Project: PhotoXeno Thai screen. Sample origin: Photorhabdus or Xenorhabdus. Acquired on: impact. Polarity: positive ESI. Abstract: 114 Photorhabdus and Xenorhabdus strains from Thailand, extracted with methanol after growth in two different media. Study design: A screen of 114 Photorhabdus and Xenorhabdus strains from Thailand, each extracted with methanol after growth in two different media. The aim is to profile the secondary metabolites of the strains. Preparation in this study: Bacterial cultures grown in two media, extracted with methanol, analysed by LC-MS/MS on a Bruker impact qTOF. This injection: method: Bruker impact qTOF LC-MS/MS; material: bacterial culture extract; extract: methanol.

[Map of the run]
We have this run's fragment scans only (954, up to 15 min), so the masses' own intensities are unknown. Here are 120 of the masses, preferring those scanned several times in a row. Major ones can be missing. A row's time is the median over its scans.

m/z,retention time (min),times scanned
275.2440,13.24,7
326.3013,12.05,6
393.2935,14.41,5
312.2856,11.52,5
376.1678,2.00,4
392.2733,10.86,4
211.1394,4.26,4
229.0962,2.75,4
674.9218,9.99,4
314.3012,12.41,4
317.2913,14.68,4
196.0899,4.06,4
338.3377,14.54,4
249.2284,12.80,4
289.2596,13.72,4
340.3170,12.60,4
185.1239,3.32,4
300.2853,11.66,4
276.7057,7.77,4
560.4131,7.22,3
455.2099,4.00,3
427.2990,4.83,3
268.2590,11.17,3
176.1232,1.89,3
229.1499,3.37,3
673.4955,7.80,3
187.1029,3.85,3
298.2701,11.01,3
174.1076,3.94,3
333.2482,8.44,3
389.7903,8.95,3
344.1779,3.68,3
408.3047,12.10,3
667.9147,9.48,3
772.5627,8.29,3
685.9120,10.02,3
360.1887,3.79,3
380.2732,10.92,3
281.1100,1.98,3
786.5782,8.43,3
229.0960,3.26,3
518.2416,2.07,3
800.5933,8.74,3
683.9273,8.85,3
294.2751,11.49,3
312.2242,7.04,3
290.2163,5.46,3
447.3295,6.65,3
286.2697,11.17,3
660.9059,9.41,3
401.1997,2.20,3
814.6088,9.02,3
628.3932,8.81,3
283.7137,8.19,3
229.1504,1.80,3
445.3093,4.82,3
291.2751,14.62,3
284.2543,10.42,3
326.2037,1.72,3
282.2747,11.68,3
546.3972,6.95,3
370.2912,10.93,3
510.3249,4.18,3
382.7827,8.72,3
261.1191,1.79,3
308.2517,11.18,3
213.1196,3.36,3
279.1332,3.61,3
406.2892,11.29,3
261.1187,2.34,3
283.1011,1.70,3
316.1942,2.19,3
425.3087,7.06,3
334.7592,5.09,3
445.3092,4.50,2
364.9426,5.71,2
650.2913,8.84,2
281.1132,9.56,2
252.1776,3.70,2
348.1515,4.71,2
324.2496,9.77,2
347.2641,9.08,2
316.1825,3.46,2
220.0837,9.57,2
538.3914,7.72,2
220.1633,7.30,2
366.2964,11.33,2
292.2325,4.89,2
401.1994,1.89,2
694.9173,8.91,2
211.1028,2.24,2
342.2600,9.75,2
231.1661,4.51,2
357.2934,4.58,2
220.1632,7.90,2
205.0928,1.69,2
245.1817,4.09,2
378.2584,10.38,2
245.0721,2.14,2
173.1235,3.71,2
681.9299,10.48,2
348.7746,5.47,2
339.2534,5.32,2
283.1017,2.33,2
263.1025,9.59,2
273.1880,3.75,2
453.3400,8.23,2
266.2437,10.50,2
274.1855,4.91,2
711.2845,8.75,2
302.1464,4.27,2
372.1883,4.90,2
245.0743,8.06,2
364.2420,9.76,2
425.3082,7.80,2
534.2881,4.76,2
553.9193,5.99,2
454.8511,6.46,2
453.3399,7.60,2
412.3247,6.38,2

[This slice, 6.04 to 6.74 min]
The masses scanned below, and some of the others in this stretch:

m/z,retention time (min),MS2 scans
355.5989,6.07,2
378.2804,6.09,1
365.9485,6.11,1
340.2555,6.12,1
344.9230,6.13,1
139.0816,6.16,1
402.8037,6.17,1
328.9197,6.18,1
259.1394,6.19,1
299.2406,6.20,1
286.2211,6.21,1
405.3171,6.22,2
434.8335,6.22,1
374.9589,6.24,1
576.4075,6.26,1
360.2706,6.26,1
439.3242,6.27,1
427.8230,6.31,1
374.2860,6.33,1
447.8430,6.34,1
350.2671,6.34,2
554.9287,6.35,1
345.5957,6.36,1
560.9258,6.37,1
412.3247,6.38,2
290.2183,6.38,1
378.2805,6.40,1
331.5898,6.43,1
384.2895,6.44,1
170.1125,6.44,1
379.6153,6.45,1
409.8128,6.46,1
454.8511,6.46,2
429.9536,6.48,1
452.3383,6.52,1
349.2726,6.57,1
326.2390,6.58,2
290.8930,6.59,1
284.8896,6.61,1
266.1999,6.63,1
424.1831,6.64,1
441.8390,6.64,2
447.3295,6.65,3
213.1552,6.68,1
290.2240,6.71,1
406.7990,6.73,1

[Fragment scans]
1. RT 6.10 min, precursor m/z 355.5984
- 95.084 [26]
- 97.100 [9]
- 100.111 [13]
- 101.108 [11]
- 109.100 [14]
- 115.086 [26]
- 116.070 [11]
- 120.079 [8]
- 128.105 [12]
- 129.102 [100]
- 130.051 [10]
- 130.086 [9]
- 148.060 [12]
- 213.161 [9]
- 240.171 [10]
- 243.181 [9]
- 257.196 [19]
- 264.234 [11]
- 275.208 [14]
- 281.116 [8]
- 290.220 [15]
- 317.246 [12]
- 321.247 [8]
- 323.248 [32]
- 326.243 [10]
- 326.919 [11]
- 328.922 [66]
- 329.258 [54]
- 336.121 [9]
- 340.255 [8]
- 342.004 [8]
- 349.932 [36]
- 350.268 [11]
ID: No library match. No formula scored well. Fragments with one fitting formula: 116.070 C5H10NO2+, 115.086 C5H11N2O+, 101.108 C5H13N2+, 100.111 C6H14N+, 97.100 C7H13+.

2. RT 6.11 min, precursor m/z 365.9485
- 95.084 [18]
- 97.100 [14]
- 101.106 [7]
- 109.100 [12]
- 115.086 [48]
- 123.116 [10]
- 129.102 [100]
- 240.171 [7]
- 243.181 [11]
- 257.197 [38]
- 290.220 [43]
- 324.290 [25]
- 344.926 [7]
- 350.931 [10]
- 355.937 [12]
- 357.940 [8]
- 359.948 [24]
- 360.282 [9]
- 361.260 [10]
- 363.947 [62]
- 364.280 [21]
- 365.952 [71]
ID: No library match. No formula scored well. Fragments with one fitting formula: 115.086 C5H11N2O+, 101.106 C5H13N2+, 97.100 C7H13+.

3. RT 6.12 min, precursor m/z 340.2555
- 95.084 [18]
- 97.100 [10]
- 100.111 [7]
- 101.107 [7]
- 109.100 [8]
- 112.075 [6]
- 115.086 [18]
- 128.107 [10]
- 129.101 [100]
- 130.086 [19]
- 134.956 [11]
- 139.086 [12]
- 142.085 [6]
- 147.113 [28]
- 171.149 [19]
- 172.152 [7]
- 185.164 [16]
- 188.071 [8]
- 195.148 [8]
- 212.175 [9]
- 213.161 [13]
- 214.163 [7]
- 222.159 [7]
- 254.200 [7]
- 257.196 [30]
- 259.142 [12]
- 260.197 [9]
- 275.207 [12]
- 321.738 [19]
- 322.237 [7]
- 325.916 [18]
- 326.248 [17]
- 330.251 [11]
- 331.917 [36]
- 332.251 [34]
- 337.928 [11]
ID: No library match. No formula scored well. Fragments with one fitting formula: 115.086 C5H11N2O+, 101.107 C5H13N2+, 100.111 C6H14N+, 97.100 C7H13+.

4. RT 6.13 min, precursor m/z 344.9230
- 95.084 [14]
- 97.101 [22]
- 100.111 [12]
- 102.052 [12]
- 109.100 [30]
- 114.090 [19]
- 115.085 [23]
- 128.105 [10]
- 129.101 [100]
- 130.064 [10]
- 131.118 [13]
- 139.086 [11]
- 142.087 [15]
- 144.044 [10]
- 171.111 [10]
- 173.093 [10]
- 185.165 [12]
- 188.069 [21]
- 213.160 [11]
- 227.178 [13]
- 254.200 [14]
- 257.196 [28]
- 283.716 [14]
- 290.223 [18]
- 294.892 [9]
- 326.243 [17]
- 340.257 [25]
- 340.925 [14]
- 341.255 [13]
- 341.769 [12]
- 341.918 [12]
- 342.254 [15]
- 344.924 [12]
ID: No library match. No formula scored well. Fragments with one fitting formula: 115.085 C5H11N2O+, 100.111 C6H14N+, 97.101 C7H13+.

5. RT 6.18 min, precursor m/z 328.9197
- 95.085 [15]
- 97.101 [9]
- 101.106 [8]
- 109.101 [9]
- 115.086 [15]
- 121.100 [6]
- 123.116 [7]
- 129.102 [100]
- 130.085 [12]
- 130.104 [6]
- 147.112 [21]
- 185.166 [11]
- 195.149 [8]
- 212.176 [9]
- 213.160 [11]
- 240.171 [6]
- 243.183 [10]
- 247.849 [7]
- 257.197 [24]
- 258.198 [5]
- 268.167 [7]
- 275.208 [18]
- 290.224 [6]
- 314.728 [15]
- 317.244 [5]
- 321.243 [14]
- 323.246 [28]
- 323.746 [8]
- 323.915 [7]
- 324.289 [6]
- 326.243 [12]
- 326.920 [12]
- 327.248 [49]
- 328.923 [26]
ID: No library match. No formula scored well. Fragments with one fitting formula: 115.086 C5H11N2O+, 109.101 C8H13+, 101.106 C5H13N2+, 97.101 C7H13+.

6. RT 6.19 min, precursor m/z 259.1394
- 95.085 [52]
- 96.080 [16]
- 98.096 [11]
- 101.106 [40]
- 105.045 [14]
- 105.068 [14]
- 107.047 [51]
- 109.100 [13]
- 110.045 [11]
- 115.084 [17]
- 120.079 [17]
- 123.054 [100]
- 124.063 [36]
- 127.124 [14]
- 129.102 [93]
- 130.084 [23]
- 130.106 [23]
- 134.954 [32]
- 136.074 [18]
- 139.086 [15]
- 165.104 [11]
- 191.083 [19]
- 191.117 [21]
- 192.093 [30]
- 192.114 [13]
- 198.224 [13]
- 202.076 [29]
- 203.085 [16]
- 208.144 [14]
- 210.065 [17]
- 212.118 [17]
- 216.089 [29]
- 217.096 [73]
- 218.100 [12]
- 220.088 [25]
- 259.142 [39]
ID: [M+H]+ of C15H18N2O2; best candidate, uncertain: lumizinone A, CC(C)Cc1ncc(Cc2ccc(O)cc2)[nH]c1=O. A better scan would help confirm this.
Candidates for C15H18N2O2 [M+H]+, with the chance of each:
lumizinone A, CC(C)Cc1ncc(Cc2ccc(O)cc2)[nH]c1=O, p=0.67
something else, p=0.33
Assigned peaks:
95.085 = C7H11+
96.080 = C6H10N+
98.096 = C6H12N+
101.106 = C5H13N2+
105.045 = C6H5N2+
105.068 = C8H9+
107.047 = C7H7O+
109.100 = C8H13+
115.084 = C5H11N2O+
120.079 = C8H10N+
123.054 = C6H7N2O+
127.124 = C7H15N2+
130.084 = C6H12NO2+
136.074 = C8H10NO+
139.086 = C7H11N2O+
191.117 = C11H15N2O+ (loss of C4H4O)
217.096 = C12H13N2O2+ (loss of C3H6)
259.142 = C15H19N2O2+ (precursor)

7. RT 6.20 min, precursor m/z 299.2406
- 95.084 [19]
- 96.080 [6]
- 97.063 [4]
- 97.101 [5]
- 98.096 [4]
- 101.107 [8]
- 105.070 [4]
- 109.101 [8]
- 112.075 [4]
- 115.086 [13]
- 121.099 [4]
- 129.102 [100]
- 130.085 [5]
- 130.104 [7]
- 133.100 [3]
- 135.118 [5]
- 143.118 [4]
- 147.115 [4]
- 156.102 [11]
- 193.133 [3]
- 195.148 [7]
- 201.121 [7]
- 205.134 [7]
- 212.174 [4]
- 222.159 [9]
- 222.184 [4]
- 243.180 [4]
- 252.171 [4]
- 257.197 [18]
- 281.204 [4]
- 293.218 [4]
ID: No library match. Formula candidates: C15H31N4O2+, score 0.10. Fragments with one fitting formula: 115.086 C5H11N2O+, 101.107 C5H13N2+, 97.101 C7H13+.

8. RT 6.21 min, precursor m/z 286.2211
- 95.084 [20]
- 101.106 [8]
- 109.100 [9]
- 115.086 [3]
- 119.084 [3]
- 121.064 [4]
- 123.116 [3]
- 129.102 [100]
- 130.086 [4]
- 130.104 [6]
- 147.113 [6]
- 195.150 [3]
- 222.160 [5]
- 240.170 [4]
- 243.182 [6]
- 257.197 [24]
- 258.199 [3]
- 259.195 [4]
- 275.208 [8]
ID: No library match. Formula candidates: C13H28N5O2+, score 0.11. Fragments with one fitting formula: 101.106 C5H13N2+.

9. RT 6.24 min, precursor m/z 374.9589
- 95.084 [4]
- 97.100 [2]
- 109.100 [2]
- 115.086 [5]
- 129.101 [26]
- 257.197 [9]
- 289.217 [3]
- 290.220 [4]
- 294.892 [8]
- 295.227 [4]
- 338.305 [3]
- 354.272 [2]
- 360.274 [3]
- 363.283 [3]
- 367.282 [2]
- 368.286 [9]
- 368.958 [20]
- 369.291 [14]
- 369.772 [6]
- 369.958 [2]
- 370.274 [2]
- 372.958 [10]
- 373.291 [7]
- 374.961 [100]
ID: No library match. No formula scored well. Fragments with one fitting formula: 115.086 C5H11N2O+, 97.100 C7H13+.

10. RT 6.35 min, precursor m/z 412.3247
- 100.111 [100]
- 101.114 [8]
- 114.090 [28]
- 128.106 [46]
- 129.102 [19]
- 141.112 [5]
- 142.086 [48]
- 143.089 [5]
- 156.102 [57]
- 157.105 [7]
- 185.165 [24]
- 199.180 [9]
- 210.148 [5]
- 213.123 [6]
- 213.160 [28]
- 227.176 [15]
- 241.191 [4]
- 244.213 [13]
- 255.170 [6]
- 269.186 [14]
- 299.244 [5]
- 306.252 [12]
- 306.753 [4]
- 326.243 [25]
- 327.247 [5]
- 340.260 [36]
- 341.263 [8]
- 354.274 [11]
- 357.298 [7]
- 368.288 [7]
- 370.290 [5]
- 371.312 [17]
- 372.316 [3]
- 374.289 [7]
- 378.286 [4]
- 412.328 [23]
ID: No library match. No formula scored well. Fragments with one fitting formula: 100.111 C6H14N+.

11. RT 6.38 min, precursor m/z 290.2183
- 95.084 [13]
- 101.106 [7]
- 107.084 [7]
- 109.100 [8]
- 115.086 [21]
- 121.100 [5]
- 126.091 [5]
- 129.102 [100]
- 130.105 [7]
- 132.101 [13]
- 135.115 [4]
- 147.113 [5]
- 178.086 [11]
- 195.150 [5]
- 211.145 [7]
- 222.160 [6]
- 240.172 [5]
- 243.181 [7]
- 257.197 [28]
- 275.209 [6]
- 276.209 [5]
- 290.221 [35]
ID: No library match. No formula scored well. Fragments with one fitting formula: 115.086 C5H11N2O+, 101.106 C5H13N2+.

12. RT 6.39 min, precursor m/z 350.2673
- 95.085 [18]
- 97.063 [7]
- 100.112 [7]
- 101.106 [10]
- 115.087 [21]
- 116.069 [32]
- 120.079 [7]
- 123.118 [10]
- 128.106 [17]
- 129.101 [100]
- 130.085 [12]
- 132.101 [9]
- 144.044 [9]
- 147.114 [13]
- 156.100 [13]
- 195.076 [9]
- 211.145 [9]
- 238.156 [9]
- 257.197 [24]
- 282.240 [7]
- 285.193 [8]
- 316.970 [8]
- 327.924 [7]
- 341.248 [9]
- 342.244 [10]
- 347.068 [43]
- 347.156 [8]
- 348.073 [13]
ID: The ion is C21H36NO3+. Some main peaks are unassigned, so the spectrum may be mixed.

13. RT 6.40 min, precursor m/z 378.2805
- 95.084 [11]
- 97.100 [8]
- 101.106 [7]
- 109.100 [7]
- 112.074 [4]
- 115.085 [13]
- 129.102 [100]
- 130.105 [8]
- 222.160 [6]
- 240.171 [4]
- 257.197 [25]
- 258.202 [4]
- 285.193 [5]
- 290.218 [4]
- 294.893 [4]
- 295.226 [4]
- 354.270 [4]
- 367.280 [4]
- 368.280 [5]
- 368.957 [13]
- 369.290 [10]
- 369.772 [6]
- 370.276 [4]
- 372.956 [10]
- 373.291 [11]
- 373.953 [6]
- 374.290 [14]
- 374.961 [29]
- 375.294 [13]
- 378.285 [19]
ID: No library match. No formula scored well. Fragments with one fitting formula: 115.085 C5H11N2O+, 101.106 C5H13N2+, 97.100 C7H13+.

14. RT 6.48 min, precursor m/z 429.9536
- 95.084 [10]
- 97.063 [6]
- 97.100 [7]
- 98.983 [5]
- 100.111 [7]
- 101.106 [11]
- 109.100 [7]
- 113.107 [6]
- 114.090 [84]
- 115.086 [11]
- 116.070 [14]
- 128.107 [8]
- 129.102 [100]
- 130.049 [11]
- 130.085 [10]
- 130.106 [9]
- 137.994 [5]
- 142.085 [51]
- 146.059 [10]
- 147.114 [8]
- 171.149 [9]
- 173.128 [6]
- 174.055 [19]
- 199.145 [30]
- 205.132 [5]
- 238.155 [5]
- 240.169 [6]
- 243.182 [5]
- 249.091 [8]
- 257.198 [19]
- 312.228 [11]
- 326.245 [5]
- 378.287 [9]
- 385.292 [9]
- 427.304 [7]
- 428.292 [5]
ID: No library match. No formula scored well. Fragments with one fitting formula: 116.070 C5H10NO2+, 115.086 C5H11N2O+, 113.107 C6H13N2+, 101.106 C5H13N2+, 100.111 C6H14N+, 97.100 C7H13+.

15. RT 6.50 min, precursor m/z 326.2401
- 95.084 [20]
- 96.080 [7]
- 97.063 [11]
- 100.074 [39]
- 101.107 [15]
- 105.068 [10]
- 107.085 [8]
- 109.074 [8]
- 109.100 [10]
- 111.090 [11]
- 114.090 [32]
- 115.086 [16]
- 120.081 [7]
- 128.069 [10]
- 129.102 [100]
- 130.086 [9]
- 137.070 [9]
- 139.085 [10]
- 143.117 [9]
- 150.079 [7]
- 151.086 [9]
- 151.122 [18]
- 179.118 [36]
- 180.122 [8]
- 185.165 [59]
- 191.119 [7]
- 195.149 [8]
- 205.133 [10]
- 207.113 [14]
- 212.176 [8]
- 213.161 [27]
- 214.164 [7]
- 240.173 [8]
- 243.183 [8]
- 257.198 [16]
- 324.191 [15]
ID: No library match. Formula candidates: C17H32N3O3+, score 0.27. Fragments with one fitting formula: 115.086 C5H11N2O+, 101.107 C5H13N2+.

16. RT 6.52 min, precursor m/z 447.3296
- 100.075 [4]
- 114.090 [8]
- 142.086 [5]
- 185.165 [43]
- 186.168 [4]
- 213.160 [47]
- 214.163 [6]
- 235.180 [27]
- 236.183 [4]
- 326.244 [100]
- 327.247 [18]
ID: Likely formula C25H42N4O3 ([M+H]+, ion C25H43N4O3+).
Candidates for C25H42N4O3 [M+H]+, with the chance of each:
CNC(C(=O)NC(C(=O)N(C)C(C(=O)NCCc1ccccc1)C(C)C)C(C)C)C(C)C, p=0.45
CC(C)C(N)C(=O)N(C)C(C(=O)N(C)C(C(=O)NCCc1ccccc1)C(C)C)C(C)C (in silico), p=0.05
something else, p=0.50
Assigned peaks:
100.075 = C5H10NO+
114.090 = C6H12NO+
142.086 = C7H12NO2+
185.165 = C10H21N2O+
213.160 = C11H21N2O2+
235.180 = C14H23N2O+

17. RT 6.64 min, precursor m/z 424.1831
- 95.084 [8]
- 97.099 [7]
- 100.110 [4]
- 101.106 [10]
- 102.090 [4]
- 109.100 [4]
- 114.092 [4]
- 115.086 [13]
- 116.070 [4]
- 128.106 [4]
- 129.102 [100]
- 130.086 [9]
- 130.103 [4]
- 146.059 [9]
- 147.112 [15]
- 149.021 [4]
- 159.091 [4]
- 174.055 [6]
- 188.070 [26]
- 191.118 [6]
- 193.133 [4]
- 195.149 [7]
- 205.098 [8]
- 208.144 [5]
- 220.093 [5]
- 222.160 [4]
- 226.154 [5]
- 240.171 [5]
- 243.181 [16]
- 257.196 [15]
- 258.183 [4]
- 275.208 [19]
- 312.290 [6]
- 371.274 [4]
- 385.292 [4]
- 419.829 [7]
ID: Likely formula C23H25N3O5 ([M+H]+, ion C23H26N3O5+). Likely class: Carboxylic acids and derivatives. A better scan would help confirm this.
Assigned peaks:
95.084 = C7H11+
97.099 = C7H13+
101.106 = C5H13N2+
102.090 = C5H12NO+
109.100 = C8H13+
114.092 = C6H12NO+
115.086 = C5H11N2O+
128.106 = C7H14NO+
130.086 = C6H12NO2+
146.059 = C9H8NO+
147.112 = C6H15N2O2+
174.055 = C10H8NO2+
188.070 = C11H10NO2+
191.118 = C11H15N2O+
193.133 = C11H17N2O+
195.149 = C11H19N2O+
208.144 = C11H18N3O+
226.154 = C11H20N3O2+

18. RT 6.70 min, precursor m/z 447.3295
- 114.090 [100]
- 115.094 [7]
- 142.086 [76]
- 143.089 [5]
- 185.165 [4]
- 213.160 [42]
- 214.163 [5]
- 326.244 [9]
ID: Tentatively CNC(C(=O)NC(C(=O)N(C)C(C(=O)NCCc1ccccc1)C(C)C)C(C)C)C(C)C or a related isomer (C25H42N4O3, [M+H]+). A better scan would help confirm this.
Candidates for C25H42N4O3 [M+H]+, with the chance of each:
CNC(C(=O)NC(C(=O)N(C)C(C(=O)NCCc1ccccc1)C(C)C)C(C)C)C(C)C, p=0.32
CC(C)C(N)C(=O)N(C)C(C(=O)N(C)C(C(=O)NCCc1ccccc1)C(C)C)C(C)C (in silico), p=0.04
something else, p=0.64
Assigned peaks:
114.090 = C6H12NO+
142.086 = C7H12NO2+
213.160 = C11H21N2O2+

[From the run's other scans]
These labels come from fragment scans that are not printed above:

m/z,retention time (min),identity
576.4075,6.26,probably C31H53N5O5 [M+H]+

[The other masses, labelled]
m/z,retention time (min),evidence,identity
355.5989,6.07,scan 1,not assigned
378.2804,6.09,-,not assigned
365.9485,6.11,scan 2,not assigned
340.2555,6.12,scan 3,not assigned
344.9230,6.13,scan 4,not assigned
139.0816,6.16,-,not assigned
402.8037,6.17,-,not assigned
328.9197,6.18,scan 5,not assigned
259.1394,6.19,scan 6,"tentatively lumizinone A, C15H18N2O2 [M+H]+"
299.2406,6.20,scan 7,not assigned
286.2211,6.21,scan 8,not assigned
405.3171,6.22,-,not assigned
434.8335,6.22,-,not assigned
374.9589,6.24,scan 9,not assigned
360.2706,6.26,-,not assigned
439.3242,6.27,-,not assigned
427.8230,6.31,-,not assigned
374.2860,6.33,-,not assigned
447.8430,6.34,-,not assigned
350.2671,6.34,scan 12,probably C21H36NO3+ (the spectrum may be mixed)
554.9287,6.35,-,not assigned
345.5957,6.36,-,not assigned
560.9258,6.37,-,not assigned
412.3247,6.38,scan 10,not assigned
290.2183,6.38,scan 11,not assigned
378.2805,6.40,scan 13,not assigned
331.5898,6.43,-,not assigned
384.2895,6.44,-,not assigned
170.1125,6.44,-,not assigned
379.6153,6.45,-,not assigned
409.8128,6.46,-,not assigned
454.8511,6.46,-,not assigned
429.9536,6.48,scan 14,not assigned
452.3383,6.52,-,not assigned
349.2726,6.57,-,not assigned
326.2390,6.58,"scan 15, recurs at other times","not assigned (perhaps background, or a peak's tail)"
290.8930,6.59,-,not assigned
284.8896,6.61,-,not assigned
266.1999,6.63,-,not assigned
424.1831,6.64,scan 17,probably C23H25N3O5 [M+H]+
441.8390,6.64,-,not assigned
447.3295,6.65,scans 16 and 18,"tentatively CNC(C(=O)NC(C(=O)N(C)C(C(=O)NCCc1ccccc1)C(C)C)C(C)C)C(C)C or an isomer, C25H42N4O3 [M+H]+"
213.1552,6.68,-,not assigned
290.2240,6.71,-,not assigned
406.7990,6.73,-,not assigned